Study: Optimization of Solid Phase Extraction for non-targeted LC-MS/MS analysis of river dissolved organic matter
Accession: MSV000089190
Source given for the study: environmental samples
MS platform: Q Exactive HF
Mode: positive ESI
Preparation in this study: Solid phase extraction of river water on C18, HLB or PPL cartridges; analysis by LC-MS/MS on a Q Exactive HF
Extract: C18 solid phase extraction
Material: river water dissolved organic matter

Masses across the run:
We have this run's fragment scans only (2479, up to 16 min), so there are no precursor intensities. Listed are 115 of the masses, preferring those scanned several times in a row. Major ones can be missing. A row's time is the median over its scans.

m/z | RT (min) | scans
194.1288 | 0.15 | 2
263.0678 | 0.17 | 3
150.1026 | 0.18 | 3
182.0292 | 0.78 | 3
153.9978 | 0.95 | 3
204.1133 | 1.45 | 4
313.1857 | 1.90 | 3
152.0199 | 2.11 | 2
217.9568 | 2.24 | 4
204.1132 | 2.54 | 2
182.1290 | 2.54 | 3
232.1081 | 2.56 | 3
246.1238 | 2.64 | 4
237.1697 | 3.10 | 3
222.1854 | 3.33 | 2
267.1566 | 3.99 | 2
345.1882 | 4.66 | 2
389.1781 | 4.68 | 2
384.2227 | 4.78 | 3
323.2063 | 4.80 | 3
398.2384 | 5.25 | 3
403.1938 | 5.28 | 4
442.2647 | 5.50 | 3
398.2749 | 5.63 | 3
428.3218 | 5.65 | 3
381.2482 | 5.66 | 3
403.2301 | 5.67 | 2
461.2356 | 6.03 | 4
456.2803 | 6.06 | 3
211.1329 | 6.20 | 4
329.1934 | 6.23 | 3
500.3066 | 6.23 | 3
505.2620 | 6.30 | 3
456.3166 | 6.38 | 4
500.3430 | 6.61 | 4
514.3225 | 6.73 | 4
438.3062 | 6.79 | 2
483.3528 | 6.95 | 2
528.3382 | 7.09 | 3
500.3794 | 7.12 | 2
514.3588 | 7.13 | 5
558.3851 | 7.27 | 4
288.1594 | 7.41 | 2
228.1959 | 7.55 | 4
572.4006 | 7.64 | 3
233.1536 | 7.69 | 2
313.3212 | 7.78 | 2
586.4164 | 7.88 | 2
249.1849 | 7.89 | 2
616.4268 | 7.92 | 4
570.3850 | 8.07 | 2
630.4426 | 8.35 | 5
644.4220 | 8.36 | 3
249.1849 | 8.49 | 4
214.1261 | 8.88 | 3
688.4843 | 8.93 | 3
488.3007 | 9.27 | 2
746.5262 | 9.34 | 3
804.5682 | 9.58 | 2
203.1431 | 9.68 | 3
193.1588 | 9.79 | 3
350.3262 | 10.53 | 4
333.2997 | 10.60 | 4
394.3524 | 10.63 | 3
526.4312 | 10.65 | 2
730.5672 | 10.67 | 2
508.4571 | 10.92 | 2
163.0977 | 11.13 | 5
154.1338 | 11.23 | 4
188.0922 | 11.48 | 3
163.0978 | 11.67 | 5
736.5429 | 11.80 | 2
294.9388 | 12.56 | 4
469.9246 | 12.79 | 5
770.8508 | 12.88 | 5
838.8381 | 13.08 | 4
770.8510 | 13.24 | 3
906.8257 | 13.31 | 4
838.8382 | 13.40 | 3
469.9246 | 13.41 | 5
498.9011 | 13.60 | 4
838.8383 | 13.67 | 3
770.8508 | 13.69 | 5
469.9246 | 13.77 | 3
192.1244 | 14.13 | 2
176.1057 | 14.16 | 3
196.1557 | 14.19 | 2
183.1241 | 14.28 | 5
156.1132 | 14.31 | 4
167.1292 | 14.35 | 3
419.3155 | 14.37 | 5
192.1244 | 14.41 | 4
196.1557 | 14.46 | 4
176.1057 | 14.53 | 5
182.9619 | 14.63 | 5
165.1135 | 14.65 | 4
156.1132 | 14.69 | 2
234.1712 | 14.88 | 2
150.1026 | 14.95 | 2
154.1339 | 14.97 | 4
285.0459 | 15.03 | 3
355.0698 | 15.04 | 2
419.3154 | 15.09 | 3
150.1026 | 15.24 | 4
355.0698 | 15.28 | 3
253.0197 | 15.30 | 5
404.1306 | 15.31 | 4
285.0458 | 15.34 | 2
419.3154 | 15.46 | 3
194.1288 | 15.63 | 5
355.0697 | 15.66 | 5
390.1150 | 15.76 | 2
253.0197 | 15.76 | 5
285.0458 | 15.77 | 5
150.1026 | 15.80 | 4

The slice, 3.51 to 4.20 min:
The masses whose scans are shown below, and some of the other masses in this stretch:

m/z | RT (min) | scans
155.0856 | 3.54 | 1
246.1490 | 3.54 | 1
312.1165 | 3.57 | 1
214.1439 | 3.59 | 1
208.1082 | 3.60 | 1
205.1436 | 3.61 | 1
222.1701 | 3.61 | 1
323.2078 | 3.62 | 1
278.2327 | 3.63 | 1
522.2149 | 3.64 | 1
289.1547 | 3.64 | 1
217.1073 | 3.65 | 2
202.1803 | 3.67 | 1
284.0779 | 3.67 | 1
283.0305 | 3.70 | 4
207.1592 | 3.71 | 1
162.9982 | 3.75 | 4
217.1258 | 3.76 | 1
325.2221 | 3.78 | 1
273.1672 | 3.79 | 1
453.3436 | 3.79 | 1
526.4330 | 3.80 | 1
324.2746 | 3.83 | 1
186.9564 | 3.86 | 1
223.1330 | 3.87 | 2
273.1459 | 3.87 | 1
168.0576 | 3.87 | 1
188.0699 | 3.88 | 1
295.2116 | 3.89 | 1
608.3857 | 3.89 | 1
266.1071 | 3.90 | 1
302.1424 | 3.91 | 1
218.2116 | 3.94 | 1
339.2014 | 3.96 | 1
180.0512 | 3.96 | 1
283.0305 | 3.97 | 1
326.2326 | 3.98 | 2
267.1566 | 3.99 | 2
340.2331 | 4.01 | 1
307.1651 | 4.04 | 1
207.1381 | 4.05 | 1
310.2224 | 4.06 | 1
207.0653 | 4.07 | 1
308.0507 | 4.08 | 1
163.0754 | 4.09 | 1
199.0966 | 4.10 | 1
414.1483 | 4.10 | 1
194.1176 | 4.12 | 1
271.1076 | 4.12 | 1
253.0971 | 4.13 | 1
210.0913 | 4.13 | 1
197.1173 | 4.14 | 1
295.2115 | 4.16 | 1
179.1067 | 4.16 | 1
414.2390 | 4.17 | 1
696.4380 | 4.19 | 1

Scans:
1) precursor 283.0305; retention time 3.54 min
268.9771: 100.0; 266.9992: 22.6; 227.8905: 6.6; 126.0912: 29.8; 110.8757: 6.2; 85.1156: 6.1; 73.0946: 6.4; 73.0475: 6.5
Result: Likely inorganic or metal-containing ion. Confidence 0.80.

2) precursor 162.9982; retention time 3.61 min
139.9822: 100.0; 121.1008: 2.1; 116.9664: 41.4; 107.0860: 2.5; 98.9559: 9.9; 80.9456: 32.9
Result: Likely inorganic or metal-containing ion. Confidence 0.80.

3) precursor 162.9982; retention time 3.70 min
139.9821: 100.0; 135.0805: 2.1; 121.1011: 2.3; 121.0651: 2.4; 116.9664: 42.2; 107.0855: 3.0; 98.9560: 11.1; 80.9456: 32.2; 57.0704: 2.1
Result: Likely inorganic or metal-containing ion. Confidence 0.80.

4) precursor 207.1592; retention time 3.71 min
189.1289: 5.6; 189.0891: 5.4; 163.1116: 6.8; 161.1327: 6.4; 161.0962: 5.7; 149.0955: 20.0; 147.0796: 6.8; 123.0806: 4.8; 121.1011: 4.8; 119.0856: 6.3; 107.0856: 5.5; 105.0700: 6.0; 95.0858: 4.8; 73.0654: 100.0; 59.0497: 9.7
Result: Likely formula C10H22O4 ([M+H]+, ion C10H23O4+). Confidence 0.92. Class: Organooxygen compounds.
Candidates for C10H22O4 [M+H]+, with the chance of each:
  COCC(C)OCC(C)OCC(C)O, p=44%
  2-[2-(2-methoxypropoxy)propoxy]propan-1-ol, COC(C)COC(C)COC(C)CO, p=4%
  none of these, p=52%
Peak formulas, by exact mass:
  59.0497: C3H7O+
  73.0654: C4H9O+
  95.0858: C7H11+
  105.0700: C8H9+
  107.0856: C8H11+
  119.0856: C9H11+
  121.1011: C9H13+
  123.0806: C8H11O+

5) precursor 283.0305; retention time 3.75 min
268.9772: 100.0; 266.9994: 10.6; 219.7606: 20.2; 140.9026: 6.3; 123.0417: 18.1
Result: Likely inorganic or metal-containing ion. Confidence 0.65.

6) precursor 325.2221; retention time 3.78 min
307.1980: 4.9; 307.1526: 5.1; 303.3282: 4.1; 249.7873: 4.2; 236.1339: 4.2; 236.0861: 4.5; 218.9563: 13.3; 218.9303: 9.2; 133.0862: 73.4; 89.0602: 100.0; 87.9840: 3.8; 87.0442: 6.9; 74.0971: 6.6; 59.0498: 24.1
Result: Likely formula C15H32O7 ([M+H]+, ion C15H33O7+). Confidence 0.95. Class: Organooxygen compounds.
Candidates for C15H32O7 [M+H]+, with the chance of each:
  OCCCOCCCOCCCOCCOCCOCCO (in silico), p=13%
  CC(O)COC(C)COC(C)COCCOCCOCCO (in silico), p=7%
  none of these, p=80%
Peak formulas, by exact mass:
  59.0498: C3H7O+
  87.0442: C4H7O2+
  89.0602: C4H9O2+
  133.0862: C6H13O3+

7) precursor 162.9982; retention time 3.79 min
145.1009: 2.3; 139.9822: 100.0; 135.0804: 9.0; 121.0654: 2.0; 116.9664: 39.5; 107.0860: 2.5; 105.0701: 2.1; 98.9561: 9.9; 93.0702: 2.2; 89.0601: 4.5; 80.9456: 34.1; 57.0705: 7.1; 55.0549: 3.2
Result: Likely inorganic or metal-containing ion. Confidence 0.80.

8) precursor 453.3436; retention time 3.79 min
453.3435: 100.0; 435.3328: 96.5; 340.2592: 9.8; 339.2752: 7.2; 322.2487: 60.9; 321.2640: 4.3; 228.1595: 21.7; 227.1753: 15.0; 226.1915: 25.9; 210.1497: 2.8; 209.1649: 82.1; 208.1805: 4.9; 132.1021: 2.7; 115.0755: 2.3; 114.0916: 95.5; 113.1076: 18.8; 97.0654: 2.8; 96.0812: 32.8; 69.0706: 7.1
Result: Composition C24H45N4O4+; not identified further. Confidence 0.99. Class: Lactams.
Peak formulas, by exact mass:
  69.0706: C5H9+
  96.0812: C6H10N+
  113.1076: C6H13N2+
  114.0916: C6H12NO+
  208.1805: C12H22N3+
  209.1649: C12H21N2O+
  226.1915: C12H24N3O+
  227.1753: C12H23N2O2+
  228.1595: C12H22NO3+
  322.2487: C18H32N3O2+
  339.2752: C18H35N4O2+
  340.2592: C18H34N3O3+
  435.3328: C24H43N4O3+ (loss of H2O)
  453.3435: C24H45N4O4+ precursor

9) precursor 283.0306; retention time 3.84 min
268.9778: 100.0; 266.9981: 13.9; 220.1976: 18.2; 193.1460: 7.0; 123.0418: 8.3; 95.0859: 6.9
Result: Likely inorganic or metal-containing ion. This scan alone may not settle the call. Confidence 0.78.

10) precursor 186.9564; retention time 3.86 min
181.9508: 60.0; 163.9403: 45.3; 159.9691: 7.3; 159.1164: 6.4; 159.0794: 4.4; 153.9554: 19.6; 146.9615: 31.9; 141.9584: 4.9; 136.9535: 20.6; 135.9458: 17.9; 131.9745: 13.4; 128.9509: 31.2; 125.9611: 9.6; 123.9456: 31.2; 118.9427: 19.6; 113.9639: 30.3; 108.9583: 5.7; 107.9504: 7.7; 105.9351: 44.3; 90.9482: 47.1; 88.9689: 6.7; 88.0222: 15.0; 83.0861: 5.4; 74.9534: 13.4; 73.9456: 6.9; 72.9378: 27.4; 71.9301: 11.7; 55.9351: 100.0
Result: Likely inorganic or metal-containing ion. Confidence 0.80.

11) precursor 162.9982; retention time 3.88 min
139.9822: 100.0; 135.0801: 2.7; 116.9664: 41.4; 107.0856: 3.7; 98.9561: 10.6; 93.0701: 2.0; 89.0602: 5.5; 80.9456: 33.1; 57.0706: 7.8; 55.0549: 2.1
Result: Likely inorganic or metal-containing ion. Confidence 0.80.

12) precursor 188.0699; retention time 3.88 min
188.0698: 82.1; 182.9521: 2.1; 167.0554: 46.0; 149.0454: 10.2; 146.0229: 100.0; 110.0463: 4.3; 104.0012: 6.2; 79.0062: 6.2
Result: Deethylatrazine, CC(C)Nc1nc(N)nc(Cl)n1; C6H10ClN5, [M+H]+. No standard was run. Confidence 0.90.
Candidates for C6H10ClN5 [M+H]+, with the chance of each:
  Deethylatrazine, CC(C)Nc1nc(N)nc(Cl)n1, p=90%
  none of these, p=10%

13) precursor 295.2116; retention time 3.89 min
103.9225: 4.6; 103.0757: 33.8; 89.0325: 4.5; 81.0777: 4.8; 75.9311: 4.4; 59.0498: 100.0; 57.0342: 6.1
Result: Likely formula C14H30O6 ([M+H]+, ion C14H31O6+). Confidence 0.96. Class: Organooxygen compounds.
Candidates for C14H30O6 [M+H]+, with the chance of each:
  COCCOCCCOCCCOCCOCCOC (in silico), p=8%
  CC(O)COCC(C)OCCOC(C)COCC(C)O, p=6%
  CC(O)COC(C)COCCOCC(C)OCC(C)O, p=5%
  OCCCOCCCOCCCOCCOCCCO (in silico), p=3%
  none of these, p=78%
Peak formulas, by exact mass:
  57.0342: C3H5O+
  59.0498: C3H7O+
  103.0757: C5H11O2+

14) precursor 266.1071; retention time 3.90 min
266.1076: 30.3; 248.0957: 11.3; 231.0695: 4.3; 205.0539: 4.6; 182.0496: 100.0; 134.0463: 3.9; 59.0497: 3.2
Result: [M+H]+ of C11H15N5OS, probably CSc1nc(NCC=C(C)CO)c2[nH]cnc2n1. Confidence 0.80. Class: Imidazopyrimidines.
Candidates for C11H15N5OS [M+H]+, with the chance of each:
  CSc1nc(NCC=C(C)CO)c2[nH]cnc2n1, p=80%
  none of these, p=20%
Peak formulas, by exact mass:
  182.0496: C6H8N5S+ (piece *Nc1nc(SC)nc2nc[nH]c12)
  205.0539: C9H9N4S+ (loss of C2H7NO)
  231.0695: C11H11N4S+ (loss of H2O + NH3)
  266.1076: C11H16N5OS+ precursor

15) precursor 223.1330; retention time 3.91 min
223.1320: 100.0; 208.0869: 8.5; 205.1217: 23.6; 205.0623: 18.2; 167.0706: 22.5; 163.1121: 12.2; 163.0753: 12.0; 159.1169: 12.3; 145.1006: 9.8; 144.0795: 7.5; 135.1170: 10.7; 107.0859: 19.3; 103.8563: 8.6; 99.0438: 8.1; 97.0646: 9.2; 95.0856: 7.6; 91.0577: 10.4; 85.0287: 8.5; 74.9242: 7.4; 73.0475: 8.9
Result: Composition C13H19O3+; not identified further. Confidence 0.99.
Candidates for C13H18O3 [M+H]+, with the chance of each:
  CC1=CC=C2OC(C)(O1)C(=O)CCC2(C)C, p=11%
  COC(=O)C12CCC3(C)C(C1)C(=O)C(C)C23, p=9%
  C=CC1(O)C2C=CC3C(COC31OC)C2C, p=4%
  none of these, p=76%
Peak formulas, by exact mass:
  85.0287: C4H5O2+
  95.0856: C7H11+
  97.0646: C6H9O+
  99.0438: C5H7O2+
  107.0859: C8H11+
  135.1170: C10H15+ (loss of C3H4O3)
  145.1006: C11H13+ (loss of C2H6O3)
  159.1169: C12H15+ (loss of CH2O2 + H2O)
  163.0753: C10H11O2+ (loss of C3H8O)
  163.1121: C11H15O+ (loss of C2H4O2)
  167.0706: C9H11O3+ (loss of C4H8)
  205.1217: C13H17O2+ (loss of H2O)
  223.1320: C13H19O3+ precursor

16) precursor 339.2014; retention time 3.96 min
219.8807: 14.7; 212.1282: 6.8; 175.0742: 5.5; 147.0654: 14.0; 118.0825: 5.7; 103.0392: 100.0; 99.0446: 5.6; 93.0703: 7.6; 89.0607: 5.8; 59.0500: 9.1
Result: Likely formula C15H30O8 ([M+H]+, ion C15H31O8+). Confidence 0.92.
Peak formulas, by exact mass:
  59.0500: C3H7O+
  89.0607: C4H9O2+
  93.0703: C7H9+
  99.0446: C5H7O2+
  103.0392: C4H7O3+
  147.0654: C6H11O4+

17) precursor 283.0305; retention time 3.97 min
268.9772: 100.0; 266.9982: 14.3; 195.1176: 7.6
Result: Likely inorganic or metal-containing ion. This scan alone may not settle the call. Confidence 0.78.

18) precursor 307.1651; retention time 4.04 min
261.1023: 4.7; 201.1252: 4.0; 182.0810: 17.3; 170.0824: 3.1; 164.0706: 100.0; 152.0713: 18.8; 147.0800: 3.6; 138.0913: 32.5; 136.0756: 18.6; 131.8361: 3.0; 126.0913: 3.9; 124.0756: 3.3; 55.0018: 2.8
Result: Composition C16H23N2O4+; not identified further. Confidence 0.99.
Peak formulas, by exact mass:
  136.0756: C8H10NO+
  138.0913: C8H12NO+
  152.0713: C8H10NO2+
  164.0706: C9H10NO2+
  182.0810: C9H12NO3+

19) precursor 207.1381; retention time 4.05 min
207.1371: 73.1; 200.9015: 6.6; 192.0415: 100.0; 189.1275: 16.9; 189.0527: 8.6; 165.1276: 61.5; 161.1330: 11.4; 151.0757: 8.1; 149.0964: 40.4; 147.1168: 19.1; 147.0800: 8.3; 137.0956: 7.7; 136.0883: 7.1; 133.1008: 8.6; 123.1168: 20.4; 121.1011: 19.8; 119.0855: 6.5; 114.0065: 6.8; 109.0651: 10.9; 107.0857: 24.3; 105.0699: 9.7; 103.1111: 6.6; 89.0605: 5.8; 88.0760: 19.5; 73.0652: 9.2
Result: Composition C13H19O2+; not identified further. Confidence 1.00.
Peak formulas, by exact mass:
  73.0652: C4H9O+
  103.1111: C6H15O+
  105.0699: C8H9+
  107.0857: C8H11+
  109.0651: C7H9O+ (loss of C6H10O)
  119.0855: C9H11+ (loss of C4H8O2)
  121.1011: C9H13+ (loss of C4H6O2)
  123.1168: C9H15+ (loss of C4H4O2)
  133.1008: C10H13+ (loss of C3H6O2)
  137.0956: C9H13O+ (loss of C4H6O)
  147.0800: C10H11O+ (loss of C3H8O)
  147.1168: C11H15+ (loss of C2H4O2)
  149.0964: C10H13O+ (loss of C3H6O)
  151.0757: C9H11O2+ (loss of C4H8)
  161.1330: C12H17+ (loss of CH2O2)
  165.1276: C11H17O+ (loss of C2H2O)
  189.1275: C13H17O+ (loss of H2O)
  207.1371: C13H19O2+ precursor

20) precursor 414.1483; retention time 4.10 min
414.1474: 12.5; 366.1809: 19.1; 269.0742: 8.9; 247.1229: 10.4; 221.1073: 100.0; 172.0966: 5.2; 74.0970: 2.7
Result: Likely formula C21H23N3O4S ([M+H]+, ion C21H24N3O4S+). Confidence 0.98.
Candidates for C21H23N3O4S [M+H]+, with the chance of each:
  O=C(O)COCCN1CCN(C2=Nc3ccccc3S(=O)c3ccccc32)CC1 (in silico), p=20%
  none of these, p=80%
Peak formulas, by exact mass:
  172.0966: C8H14NO3+
  221.1073: C15H13N2+
  247.1229: C17H15N2+
  269.0742: C15H13N2OS+
  366.1809: C21H24N3O3+ (loss of OS)
  414.1474: C21H24N3O4S+ precursor

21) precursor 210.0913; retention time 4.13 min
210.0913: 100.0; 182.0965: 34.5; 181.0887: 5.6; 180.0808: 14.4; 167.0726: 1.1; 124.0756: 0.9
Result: Composition C14H12NO+; not identified further. Possibly formed in the source. Confidence 1.00.
Peak formulas, by exact mass:
  180.0808: C13H10N+ (loss of CH2O)
  181.0887: C13H11N+•
  182.0965: C13H12N+ (loss of CO)
  210.0913: C14H12NO+ precursor

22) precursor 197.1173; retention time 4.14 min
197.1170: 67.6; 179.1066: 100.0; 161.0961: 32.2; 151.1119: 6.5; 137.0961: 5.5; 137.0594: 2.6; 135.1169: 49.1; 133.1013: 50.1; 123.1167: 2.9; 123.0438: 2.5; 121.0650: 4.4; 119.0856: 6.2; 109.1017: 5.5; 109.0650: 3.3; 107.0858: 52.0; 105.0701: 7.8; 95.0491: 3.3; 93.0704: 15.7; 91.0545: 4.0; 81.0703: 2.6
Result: C11H16O3, seen as [M+H]+. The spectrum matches Loliolide, CC1(C)CC(O)CC2(C)OC(=O)C=C12 (MSI level 2). A positional isomer or stereoisomer could give the same spectrum.
Peak formulas, by exact mass:
  81.0703: C6H9+
  91.0545: C7H7+
  93.0704: C7H9+
  95.0491: C6H7O+
  105.0701: C8H9+ (loss of C3H8O3)
  107.0858: C8H11+ (loss of C3H6O3)
  109.0650: C7H9O+ (loss of C4H8O2)
  109.1017: C8H13+ (loss of C3H4O3)
  119.0856: C9H11+ (loss of C2H6O3)
  121.0650: C8H9O+ (loss of C3H8O2)
  123.0438: C7H7O2+ (loss of C4H10O)
  123.1167: C9H15+ (loss of C2H2O3)
  133.1013: C10H13+ (loss of CH2O2 + H2O)
  135.1169: C10H15+ (loss of CH2O3)
  137.0594: C8H9O2+ (loss of C3H8O)
  137.0961: C9H13O+ (loss of C2H4O2)
  151.1119: C10H15O+ (loss of CH2O2)
  161.0961: C11H13O+ (loss of 2 H2O)
  179.1066: C11H15O2+ (loss of H2O)
  197.1170: C11H17O3+ precursor

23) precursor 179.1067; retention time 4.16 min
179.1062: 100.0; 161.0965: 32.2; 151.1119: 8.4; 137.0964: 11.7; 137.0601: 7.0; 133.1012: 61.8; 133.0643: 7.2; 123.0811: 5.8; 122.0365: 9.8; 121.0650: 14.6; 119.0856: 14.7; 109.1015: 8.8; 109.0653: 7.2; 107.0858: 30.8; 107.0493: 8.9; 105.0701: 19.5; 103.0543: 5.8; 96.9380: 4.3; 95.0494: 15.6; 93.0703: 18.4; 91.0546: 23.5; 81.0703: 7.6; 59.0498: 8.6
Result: Comes out with scan 22, and together they fit one molecule, C11H16O3, as [M+H]+ there and [M+H-H2O]+ here. The ion is then C11H15O2+.
Peak formulas, by exact mass:
  59.0498: C3H7O+
  81.0703: C6H9+ (loss of C5H6O2)
  91.0546: C7H7+ (loss of C4H8O2)
  93.0703: C7H9+ (loss of C4H6O2)
  95.0494: C6H7O+ (loss of C5H8O)
  103.0543: C8H7+ (loss of C3H8O2)
  105.0701: C8H9+ (loss of C3H6O2)
  107.0493: C7H7O+ (loss of C4H8O)
  107.0858: C8H11+ (loss of C3H4O2)
  109.0653: C7H9O+ (loss of C4H6O)
  109.1015: C8H13+ (loss of C3H2O2)
  119.0856: C9H11+ (loss of C2H4O2)
  121.0650: C8H9O+ (loss of C3H6O)
  122.0365: C7H6O2+•
  123.0811: C8H11O+ (loss of C3H4O)
  133.0643: C9H9O+ (loss of C2H6O)
  133.1012: C10H13+ (loss of CH2O2)
  137.0601: C8H9O2+ (loss of C3H6)
  137.0964: C9H13O+ (loss of C2H2O)
  151.1119: C10H15O+ (loss of CO)
  161.0965: C11H13O+ (loss of H2O)
  179.1062: C11H15O2+ precursor

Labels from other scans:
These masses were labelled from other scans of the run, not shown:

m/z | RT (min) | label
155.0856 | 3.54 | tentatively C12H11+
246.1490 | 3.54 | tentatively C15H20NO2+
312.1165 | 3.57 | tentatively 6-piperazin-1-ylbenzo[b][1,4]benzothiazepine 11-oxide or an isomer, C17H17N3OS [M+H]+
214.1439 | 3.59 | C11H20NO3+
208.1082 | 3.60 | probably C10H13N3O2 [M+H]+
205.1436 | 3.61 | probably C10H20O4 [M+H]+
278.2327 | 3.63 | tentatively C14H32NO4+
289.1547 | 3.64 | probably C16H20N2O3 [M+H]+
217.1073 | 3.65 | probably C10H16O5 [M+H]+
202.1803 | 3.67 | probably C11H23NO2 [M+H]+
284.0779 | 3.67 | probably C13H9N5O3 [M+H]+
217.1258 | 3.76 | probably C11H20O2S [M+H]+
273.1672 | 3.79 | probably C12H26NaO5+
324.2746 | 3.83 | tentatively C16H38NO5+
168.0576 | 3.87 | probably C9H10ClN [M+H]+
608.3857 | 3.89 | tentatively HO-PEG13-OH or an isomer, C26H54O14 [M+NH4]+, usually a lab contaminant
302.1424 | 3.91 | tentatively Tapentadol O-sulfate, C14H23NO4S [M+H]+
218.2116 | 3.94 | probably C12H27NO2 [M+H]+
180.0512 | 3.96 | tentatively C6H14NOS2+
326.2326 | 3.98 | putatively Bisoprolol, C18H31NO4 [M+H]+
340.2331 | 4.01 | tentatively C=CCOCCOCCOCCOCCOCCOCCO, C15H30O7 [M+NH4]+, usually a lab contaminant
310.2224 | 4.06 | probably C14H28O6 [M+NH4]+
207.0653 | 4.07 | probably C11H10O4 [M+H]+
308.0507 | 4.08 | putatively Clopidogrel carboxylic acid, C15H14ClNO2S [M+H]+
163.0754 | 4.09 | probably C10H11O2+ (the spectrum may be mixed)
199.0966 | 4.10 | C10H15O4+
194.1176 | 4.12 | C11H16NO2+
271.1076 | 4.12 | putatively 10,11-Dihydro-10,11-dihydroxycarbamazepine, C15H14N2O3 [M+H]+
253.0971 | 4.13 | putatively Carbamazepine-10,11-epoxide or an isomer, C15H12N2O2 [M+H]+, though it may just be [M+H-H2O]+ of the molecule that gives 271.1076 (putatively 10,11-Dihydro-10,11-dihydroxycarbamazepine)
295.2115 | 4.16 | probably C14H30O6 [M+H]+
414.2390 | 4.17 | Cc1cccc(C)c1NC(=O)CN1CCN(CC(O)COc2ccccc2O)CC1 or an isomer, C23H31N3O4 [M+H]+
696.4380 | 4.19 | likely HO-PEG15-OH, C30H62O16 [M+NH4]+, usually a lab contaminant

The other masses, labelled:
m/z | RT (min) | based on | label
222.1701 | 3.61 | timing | probably [M+NH4]+ of the molecule that gives 205.1436 (C10H20O4)
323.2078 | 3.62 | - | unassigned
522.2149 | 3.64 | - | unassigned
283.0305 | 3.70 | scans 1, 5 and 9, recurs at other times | probably an inorganic or metal-containing ion (perhaps background, or a peak's tail)
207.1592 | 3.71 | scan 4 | probably C10H22O4 [M+H]+
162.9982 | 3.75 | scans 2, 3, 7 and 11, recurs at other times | probably an inorganic or metal-containing ion (perhaps background, or a peak's tail)
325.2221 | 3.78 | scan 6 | probably C15H32O7 [M+H]+
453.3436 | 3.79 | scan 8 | C24H45N4O4+
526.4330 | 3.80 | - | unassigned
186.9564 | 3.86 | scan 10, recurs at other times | probably an inorganic or metal-containing ion (perhaps background, or a peak's tail)
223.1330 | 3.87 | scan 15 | C13H19O3+
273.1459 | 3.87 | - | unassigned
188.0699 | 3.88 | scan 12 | Deethylatrazine, C6H10ClN5 [M+H]+
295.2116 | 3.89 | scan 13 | probably C14H30O6 [M+H]+
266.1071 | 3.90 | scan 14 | likely CSc1nc(NCC=C(C)CO)c2[nH]cnc2n1, C11H15N5OS [M+H]+
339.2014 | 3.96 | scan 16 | probably C15H30O8 [M+H]+
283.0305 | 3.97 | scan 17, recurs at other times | probably an inorganic or metal-containing ion (perhaps background, or a peak's tail)
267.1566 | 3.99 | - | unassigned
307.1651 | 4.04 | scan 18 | C16H23N2O4+
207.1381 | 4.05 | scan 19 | C13H19O2+
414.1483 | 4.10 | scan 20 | probably C21H23N3O4S [M+H]+
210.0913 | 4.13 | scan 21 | C14H12NO+
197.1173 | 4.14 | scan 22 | putatively Loliolide, C11H16O3 [M+H]+
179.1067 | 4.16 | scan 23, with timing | probably [M+H-H2O]+ of the molecule that gives 197.1173 (putatively Loliolide)

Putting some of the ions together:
- At 3.61 min, 2 masses probably come from one molecule, C10H20O4: 205.1436 [M+H]+ and 222.1701 [M+NH4]+.
- At 4.14 min, 2 masses probably come from one molecule, putatively Loliolide (C11H16O3): 197.1173 [M+H]+ and 179.1067 [M+H-H2O]+.